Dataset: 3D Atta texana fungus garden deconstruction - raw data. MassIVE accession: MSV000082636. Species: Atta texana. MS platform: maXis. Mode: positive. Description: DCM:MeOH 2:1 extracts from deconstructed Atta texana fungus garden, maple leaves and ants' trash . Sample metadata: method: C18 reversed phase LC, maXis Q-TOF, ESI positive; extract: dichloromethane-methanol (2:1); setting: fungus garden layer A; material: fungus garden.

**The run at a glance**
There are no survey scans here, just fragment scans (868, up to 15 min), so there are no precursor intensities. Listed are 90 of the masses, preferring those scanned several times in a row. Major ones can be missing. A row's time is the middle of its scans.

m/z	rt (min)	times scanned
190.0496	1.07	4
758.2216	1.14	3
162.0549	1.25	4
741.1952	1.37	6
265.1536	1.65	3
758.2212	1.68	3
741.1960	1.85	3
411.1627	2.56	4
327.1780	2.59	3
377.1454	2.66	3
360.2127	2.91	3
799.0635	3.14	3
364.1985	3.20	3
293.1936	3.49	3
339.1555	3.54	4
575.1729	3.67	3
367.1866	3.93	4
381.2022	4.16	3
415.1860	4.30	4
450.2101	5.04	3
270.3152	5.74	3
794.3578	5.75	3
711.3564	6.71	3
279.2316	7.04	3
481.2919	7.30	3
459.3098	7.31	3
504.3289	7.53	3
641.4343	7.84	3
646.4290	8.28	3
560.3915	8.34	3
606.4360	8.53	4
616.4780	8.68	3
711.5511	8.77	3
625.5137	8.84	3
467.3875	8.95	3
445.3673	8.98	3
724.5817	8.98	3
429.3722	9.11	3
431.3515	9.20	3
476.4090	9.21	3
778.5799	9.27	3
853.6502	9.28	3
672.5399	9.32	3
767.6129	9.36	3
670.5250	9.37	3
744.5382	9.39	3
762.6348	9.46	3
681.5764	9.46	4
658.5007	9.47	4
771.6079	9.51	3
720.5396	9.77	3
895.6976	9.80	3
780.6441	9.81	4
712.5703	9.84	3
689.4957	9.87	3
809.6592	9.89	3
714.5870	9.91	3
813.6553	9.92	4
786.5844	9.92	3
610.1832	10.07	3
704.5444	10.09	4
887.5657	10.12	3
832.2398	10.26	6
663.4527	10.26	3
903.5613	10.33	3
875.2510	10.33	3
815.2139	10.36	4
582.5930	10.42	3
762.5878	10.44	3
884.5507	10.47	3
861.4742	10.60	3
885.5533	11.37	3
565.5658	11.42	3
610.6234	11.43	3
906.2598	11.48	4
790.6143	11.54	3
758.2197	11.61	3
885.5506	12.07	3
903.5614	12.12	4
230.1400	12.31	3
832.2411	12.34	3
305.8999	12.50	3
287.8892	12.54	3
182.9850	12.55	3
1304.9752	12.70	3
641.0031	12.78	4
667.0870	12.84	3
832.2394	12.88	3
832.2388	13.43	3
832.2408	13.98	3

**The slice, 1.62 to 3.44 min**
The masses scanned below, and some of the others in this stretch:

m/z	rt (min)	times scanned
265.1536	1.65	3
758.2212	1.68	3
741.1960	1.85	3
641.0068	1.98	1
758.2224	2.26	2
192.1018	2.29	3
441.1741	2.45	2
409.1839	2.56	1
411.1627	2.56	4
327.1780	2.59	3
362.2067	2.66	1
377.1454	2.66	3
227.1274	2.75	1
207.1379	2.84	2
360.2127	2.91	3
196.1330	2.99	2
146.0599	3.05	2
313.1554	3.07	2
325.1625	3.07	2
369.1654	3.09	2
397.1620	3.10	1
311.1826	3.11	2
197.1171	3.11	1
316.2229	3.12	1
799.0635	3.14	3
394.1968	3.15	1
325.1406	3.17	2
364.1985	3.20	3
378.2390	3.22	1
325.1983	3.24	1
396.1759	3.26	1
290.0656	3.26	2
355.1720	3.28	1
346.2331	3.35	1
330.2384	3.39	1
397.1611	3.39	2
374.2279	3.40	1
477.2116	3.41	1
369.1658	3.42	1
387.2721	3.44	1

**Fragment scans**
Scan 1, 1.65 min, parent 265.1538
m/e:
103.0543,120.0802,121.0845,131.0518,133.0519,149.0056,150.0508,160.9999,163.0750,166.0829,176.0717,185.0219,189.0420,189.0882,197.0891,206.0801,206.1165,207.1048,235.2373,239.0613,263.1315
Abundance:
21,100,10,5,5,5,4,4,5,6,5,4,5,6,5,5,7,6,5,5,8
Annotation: C14H21N2O3+; most likely C14H20N2O3 as [M+H]+. No structure assigned. Estimated probability 0.99. Likely class: Carboxylic acids and derivatives.
Assigned peaks: 103.0543 C8H7+; 120.0802 C8H10N+; 163.0750 C10H11O2+; 206.0801 C11H12NO3+; 206.1165 C12H16NO2+
Chance of each structure for C14H20N2O3 [M+H]+: 0.16 2-(butylcarbamoylamino)-3-phenylpropanoic acid, CCCCNC(=O)NC(Cc1ccccc1)C(=O)O; 0.04 2-(butan-2-ylcarbamoylamino)-3-phenylpropanoic acid, CCC(C)NC(=O)NC(Cc1ccccc1)C(=O)O; 0.03 Phenamide, CC(C)(N)CC(=O)NC(Cc1ccccc1)C(=O)O; 0.77 other

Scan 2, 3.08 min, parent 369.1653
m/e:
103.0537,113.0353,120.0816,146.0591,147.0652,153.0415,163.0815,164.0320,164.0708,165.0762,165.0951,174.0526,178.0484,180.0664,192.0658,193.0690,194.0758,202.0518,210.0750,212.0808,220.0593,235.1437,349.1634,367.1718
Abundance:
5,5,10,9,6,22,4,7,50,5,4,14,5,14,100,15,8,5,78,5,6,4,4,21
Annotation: C17H25N2O7+; most likely C17H24N2O7 as [M+H]+. No structure assigned. Estimated probability 0.73.
Assigned peaks: 103.0537 C8H7+; 113.0353 C4H5N2O2+; 120.0816 C8H10N+; 146.0591 C9H8NO+; 147.0652 C6H11O4+; 153.0415 C7H7NO3+•; 164.0708 C9H10NO2+; 192.0658 C10H10NO3+; 210.0750 C10H12NO4+; 220.0593 C11H10NO4+; 235.1437 C13H19N2O2+

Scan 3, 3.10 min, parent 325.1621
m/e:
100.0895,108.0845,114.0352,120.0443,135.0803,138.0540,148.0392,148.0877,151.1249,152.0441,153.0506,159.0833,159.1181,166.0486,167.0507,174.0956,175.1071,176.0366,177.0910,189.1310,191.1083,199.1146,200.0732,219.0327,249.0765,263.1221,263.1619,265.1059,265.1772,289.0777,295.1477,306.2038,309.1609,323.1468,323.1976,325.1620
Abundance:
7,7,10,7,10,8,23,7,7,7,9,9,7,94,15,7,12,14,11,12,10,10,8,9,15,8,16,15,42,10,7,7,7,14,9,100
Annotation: Best ion formula, uncertain: C15H26NaO6+. This scan alone may not settle the call.

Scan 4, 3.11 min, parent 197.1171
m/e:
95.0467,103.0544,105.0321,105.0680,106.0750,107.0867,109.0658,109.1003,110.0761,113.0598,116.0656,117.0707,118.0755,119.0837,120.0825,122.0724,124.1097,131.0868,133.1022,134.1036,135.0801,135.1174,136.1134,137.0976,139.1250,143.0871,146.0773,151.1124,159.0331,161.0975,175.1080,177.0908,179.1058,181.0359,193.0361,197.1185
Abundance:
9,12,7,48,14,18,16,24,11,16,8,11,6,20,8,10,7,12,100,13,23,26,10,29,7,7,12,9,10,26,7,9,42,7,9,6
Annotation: Ion formula C11H17O3+; adduct and structure open. May be an in-source fragment.

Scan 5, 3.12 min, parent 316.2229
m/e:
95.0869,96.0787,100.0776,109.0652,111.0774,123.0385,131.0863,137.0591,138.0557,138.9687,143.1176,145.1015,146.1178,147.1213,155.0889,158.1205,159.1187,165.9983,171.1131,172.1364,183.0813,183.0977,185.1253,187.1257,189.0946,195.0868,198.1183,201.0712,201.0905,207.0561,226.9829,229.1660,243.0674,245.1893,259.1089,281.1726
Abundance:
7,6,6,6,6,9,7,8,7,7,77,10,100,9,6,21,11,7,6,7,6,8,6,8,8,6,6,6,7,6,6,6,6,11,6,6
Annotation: Best ion formula, uncertain: C15H30N3O4+. Estimated probability 0.58.
Assigned peaks: 109.0652 C7H9O+; 131.0863 C10H11+; 137.0591 C8H9O2+; 138.0557 C7H8NO2+; 143.1176 C7H15N2O+; 145.1015 C11H13+; 146.1178 C7H16NO2+; 171.1131 C8H15N2O2+; 245.1893 C15H23N3+•

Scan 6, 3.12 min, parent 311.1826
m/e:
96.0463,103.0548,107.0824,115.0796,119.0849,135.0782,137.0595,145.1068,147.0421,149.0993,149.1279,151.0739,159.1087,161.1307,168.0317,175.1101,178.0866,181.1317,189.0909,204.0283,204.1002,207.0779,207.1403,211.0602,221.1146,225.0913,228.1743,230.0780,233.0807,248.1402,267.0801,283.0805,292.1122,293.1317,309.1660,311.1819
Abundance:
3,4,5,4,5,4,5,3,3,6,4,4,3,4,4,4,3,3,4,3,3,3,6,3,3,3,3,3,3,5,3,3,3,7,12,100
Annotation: Small ions: 149.1279 C6H17N2O2+, 119.0849 C9H11+, 103.0548 C8H7+. Formula: undetermined. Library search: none.

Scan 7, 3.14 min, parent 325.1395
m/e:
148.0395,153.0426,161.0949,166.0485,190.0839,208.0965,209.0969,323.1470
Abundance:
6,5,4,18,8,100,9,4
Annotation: Best ion formula, uncertain: C15H21N2O6+. Estimated probability 0.77.
Assigned peaks: 148.0395 C8H6NO2+; 208.0965 C11H14NO3+
Chance of each structure for C15H20N2O6 [M+H]+: 0.17 CC(NC(=O)C(Nc1cc(C(=O)O)ccc1O)C(C)C)C(=O)O (in silico); 0.83 other

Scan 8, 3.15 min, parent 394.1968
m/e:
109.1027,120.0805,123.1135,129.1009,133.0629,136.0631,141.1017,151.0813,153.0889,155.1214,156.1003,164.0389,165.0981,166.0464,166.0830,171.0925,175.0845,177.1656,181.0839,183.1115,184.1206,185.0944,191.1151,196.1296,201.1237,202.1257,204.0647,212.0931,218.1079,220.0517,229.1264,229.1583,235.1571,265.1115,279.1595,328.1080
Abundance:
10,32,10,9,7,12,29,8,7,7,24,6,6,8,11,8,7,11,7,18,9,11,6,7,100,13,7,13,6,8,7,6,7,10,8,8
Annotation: C19H28N3O6+; most likely C19H27N3O6 as [M+H]+. No structure assigned. Estimated probability 0.87.
Assigned peaks: 120.0805 C8H10N+; 136.0631 C7H8N2O+•; 141.1017 C7H13N2O+; 166.0464 C3H8N3O5+; 166.0830 C4H12N3O4+; 171.0925 C11H11N2+; 185.0944 C11H11N3+•; 196.1296 C6H18N3O4+; 201.1237 C9H17N2O3+; 204.0647 C11H10NO3+; 229.1583 C16H21O+; 279.1595 C16H23O4+
Chance of each structure for C19H27N3O6 [M+H]+: 0.14 Asp-Leu-Phe, CC(C)CC(NC(=O)C(N)CC(=O)O)C(=O)NC(Cc1ccccc1)C(=O)O; 0.09 Asp-Ile-Phe, CCC(C)C(NC(=O)C(N)CC(=O)O)C(=O)NC(Cc1ccccc1)C(=O)O; 0.05 Glu-Val-Phe, CC(C)C(NC(=O)C(N)CCC(=O)O)C(=O)NC(Cc1ccccc1)C(=O)O; 0.04 Leu-Asp-Phe, CC(C)CC(N)C(=O)NC(CC(=O)O)C(=O)NC(Cc1ccccc1)C(=O)O; 0.68 other

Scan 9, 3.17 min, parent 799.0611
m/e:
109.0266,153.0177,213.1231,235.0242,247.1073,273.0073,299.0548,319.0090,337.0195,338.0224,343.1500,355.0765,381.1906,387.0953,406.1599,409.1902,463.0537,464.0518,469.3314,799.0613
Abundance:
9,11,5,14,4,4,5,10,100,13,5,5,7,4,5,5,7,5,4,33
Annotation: Best ion formula, uncertain: C34H23O23+. This scan alone may not settle the call. Estimated probability 0.81.
Assigned peaks: 153.0177 C7H5O4+; 235.0242 C11H7O6+; 299.0548 C16H11O6+; 337.0195 C14H9O10+; 799.0613 precursor

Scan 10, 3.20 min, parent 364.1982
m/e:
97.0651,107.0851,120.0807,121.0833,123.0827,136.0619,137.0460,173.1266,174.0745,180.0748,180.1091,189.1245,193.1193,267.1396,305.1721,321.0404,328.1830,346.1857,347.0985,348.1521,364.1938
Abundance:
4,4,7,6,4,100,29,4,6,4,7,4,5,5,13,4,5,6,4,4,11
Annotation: Best ion formula, uncertain: C17H26N5O4+. Estimated probability 0.57.
Assigned peaks: 97.0651 C6H9O+; 107.0851 C8H11+; 120.0807 C8H10N+; 136.0619 C5H6N5+; 137.0460 C5H5N4O+; 305.1721 C16H23N3O3+•; 346.1857 C17H24N5O3+; 364.1938 precursor

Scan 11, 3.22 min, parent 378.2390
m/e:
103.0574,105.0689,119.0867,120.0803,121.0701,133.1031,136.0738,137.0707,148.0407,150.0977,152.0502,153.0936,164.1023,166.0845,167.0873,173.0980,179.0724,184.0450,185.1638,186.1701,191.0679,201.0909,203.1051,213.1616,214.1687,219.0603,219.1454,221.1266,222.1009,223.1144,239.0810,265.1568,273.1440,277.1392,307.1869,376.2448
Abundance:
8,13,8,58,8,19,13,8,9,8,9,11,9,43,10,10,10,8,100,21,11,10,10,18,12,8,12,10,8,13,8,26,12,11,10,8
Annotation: Best ion formula, uncertain: C20H32N3O4+. Estimated probability 0.70.
Assigned peaks: 105.0689 C8H9+; 120.0803 C8H10N+; 137.0707 C7H9N2O+; 152.0502 C11H6N+; 164.1023 C5H14N3O3+; 185.1638 C10H21N2O+; 191.0679 C9H9N3O2+•; 201.0909 C13H13O2+; 265.1568 C17H19N3+•
Chance of each structure for C20H31N3O4 [M+H]+: 0.20 Val-Ile-Phe, CCC(C)C(NC(=O)C(N)C(C)C)C(=O)NC(Cc1ccccc1)C(=O)O; 0.11 Val-Leu-Phe, CC(C)CC(NC(=O)C(N)C(C)C)C(=O)NC(Cc1ccccc1)C(=O)O; 0.11 Ile-Val-Phe, CCC(C)C(N)C(=O)NC(C(=O)NC(Cc1ccccc1)C(=O)O)C(C)C; 0.05 Leu-Val-Phe, CC(C)CC(N)C(=O)NC(C(=O)NC(Cc1ccccc1)C(=O)O)C(C)C; 0.53 other

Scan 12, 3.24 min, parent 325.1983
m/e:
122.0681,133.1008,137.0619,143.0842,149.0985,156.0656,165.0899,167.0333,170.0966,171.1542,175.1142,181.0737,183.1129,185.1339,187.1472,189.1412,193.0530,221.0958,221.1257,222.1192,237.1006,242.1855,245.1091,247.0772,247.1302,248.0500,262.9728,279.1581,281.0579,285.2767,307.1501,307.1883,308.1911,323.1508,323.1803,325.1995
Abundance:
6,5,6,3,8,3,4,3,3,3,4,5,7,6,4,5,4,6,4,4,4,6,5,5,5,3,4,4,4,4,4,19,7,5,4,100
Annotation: Best ion formula, uncertain: C16H30NaO5+. This scan alone may not settle the call.

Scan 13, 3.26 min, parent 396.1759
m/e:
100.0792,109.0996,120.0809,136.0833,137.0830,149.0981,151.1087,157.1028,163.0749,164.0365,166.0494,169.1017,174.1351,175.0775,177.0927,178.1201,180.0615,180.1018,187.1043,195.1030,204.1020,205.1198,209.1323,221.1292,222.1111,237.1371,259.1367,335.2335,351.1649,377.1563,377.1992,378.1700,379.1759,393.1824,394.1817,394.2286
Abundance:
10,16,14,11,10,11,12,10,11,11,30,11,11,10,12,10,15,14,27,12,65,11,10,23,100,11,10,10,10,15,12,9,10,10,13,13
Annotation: Small ions: 169.1017 C13H13+, 120.0809 C8H10N+. Formula: undetermined. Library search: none.

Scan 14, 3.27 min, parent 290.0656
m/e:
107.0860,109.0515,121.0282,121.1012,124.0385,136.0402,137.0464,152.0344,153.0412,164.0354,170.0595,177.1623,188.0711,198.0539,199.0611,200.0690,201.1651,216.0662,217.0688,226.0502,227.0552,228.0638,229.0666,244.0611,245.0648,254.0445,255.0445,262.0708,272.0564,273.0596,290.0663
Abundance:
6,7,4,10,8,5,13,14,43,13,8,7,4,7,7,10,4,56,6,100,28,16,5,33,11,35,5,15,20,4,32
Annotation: Tentatively 3-(5-carboxy-2-hydroxyanilino)-4-hydroxybenzoic acid, O=C(O)c1ccc(O)c(Nc2cc(C(=O)O)ccc2O)c1 or a related isomer (C14H11NO6, [M+H]+). Estimated probability 0.51.
Assigned peaks: 121.0282 C7H5O2+; 124.0385 C6H6NO2+; 137.0464 C7H7NO2+•; 152.0344 C7H6NO3+; 153.0412 C7H7NO3+•; 170.0595 C11H8NO+; 188.0711 C11H10NO2+; 198.0539 C12H8NO2+; 216.0662 C12H10NO3+; 226.0502 C13H8NO3+; 244.0611 C13H10NO4+; 254.0445 C14H8NO4+; 262.0708 C13H12NO5+; 272.0564 C14H10NO5+; 290.0663 precursor
Chance of each structure for C14H11NO6 [M+H]+: 0.36 3-(5-carboxy-2-hydroxyanilino)-4-hydroxybenzoic acid, O=C(O)c1ccc(O)c(Nc2cc(C(=O)O)ccc2O)c1; 0.64 other

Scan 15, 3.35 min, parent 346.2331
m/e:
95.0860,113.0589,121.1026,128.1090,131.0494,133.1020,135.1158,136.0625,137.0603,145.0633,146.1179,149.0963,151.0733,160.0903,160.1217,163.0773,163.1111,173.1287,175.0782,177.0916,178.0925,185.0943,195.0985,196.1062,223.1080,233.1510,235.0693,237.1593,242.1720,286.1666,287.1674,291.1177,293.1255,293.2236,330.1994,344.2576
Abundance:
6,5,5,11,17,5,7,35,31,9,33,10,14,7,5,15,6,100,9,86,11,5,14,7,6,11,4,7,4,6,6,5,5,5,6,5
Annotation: Small ions: 146.1179 C7H16NO2+, 137.0603 C8H9O2+, 95.0860 C7H11+. Tentative formulas, best first: C16H32N3O5+, score 0.19. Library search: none.

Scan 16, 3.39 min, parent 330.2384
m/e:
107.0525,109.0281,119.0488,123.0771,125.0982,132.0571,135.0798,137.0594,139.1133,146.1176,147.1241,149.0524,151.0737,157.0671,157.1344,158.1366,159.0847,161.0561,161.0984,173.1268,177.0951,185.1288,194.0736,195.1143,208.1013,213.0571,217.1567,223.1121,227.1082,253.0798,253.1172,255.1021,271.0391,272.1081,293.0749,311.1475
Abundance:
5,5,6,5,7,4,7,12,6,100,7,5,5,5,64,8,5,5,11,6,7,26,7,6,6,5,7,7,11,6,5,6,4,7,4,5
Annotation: Best ion formula, uncertain: C16H32N3O4+. Estimated probability 0.82.
Assigned peaks: 109.0281 C6H5O2+; 119.0488 C8H7O+; 123.0771 C3H11N2O3+; 135.0798 C9H11O+; 137.0594 C8H9O2+; 146.1176 C7H16NO2+; 157.1344 C8H17N2O+; 161.0561 C5H9N2O4+; 185.1288 C9H17N2O2+

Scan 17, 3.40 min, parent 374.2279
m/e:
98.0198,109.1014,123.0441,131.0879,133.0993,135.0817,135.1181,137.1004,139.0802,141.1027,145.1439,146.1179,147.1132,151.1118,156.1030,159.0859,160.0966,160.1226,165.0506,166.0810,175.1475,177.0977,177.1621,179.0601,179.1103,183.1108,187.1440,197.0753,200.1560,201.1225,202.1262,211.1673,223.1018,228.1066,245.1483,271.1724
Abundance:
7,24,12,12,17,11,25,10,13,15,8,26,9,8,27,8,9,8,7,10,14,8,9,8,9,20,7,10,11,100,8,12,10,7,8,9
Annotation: Best ion formula, uncertain: C17H32N3O6+. Estimated probability 0.76.
Assigned peaks: 109.1014 C8H13+; 123.0441 C7H7O2+; 141.1027 C7H13N2O+; 146.1179 C7H16NO2+; 147.1132 C6H15N2O2+; 151.1118 C10H15O+; 160.0966 C7H14NO3+; 165.0506 C4H9N2O5+; 175.1475 C13H19+; 179.0601 C12H7N2+; 187.1440 C9H19N2O2+; 200.1560 C15H20+•; 201.1225 C9H17N2O3+; 245.1483 C11H21N2O4+

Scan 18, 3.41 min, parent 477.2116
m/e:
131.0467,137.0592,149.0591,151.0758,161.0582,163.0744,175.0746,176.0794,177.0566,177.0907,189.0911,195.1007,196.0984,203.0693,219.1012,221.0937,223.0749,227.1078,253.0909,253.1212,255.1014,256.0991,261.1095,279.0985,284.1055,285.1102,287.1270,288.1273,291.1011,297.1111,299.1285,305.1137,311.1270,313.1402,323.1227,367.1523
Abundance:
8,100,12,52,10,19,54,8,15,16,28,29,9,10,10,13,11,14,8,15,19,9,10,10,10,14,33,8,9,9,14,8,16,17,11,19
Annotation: C25H33O9+; most likely C25H32O9 as [M+H]+. No structure assigned. Estimated probability 0.91.
Assigned peaks: 137.0592 C8H9O2+; 149.0591 C9H9O2+; 151.0758 C9H11O2+; 163.0744 C10H11O2+; 175.0746 C11H11O2+; 177.0907 C11H13O2+; 189.0911 C12H13O2+; 195.1007 C11H15O3+; 203.0693 C12H11O3+; 219.1012 C13H15O3+; 223.0749 C15H11O2+; 253.0909 C9H17O8+; 253.1212 C17H17O2+; 255.1014 C16H15O3+; 287.1270 C17H19O4+; 297.1111 C18H17O4+; 299.1285 C18H19O4+; 311.1270 C19H19O4+; 367.1523 C22H23O5+

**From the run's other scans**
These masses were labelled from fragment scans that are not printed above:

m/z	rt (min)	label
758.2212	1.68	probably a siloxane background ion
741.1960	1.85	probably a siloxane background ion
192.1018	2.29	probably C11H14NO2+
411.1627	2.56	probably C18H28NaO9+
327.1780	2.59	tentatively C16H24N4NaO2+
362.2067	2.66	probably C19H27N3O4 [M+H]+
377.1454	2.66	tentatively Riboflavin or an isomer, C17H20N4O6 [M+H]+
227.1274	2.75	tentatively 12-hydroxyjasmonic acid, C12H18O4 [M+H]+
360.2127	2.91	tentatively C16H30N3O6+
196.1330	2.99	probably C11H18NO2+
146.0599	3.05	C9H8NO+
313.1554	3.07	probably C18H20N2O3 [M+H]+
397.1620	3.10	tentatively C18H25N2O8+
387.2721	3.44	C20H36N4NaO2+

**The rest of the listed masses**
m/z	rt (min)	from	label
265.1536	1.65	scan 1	probably C14H20N2O3 [M+H]+
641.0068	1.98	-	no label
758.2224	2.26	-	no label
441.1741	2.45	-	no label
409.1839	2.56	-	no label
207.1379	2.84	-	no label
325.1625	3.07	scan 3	tentatively C15H26NaO6+
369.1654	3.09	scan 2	probably C17H24N2O7 [M+H]+
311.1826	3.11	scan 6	no label
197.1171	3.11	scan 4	probably C11H17O3+
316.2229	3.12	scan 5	tentatively C15H30N3O4+
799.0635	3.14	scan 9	tentatively C34H23O23+
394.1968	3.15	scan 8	probably C19H27N3O6 [M+H]+
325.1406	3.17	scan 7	tentatively C15H21N2O6+
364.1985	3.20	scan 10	tentatively C17H26N5O4+
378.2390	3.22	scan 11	tentatively C20H32N3O4+
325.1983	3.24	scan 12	tentatively C16H30NaO5+
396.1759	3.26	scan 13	no label
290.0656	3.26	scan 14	tentatively 3-(5-carboxy-2-hydroxyanilino)-4-hydroxybenzoic acid or an isomer, C14H11NO6 [M+H]+
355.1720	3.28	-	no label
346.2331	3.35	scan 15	no label
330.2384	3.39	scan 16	tentatively C16H32N3O4+
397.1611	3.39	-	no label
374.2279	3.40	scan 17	tentatively C17H32N3O6+
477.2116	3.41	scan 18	probably C25H32O9 [M+H]+
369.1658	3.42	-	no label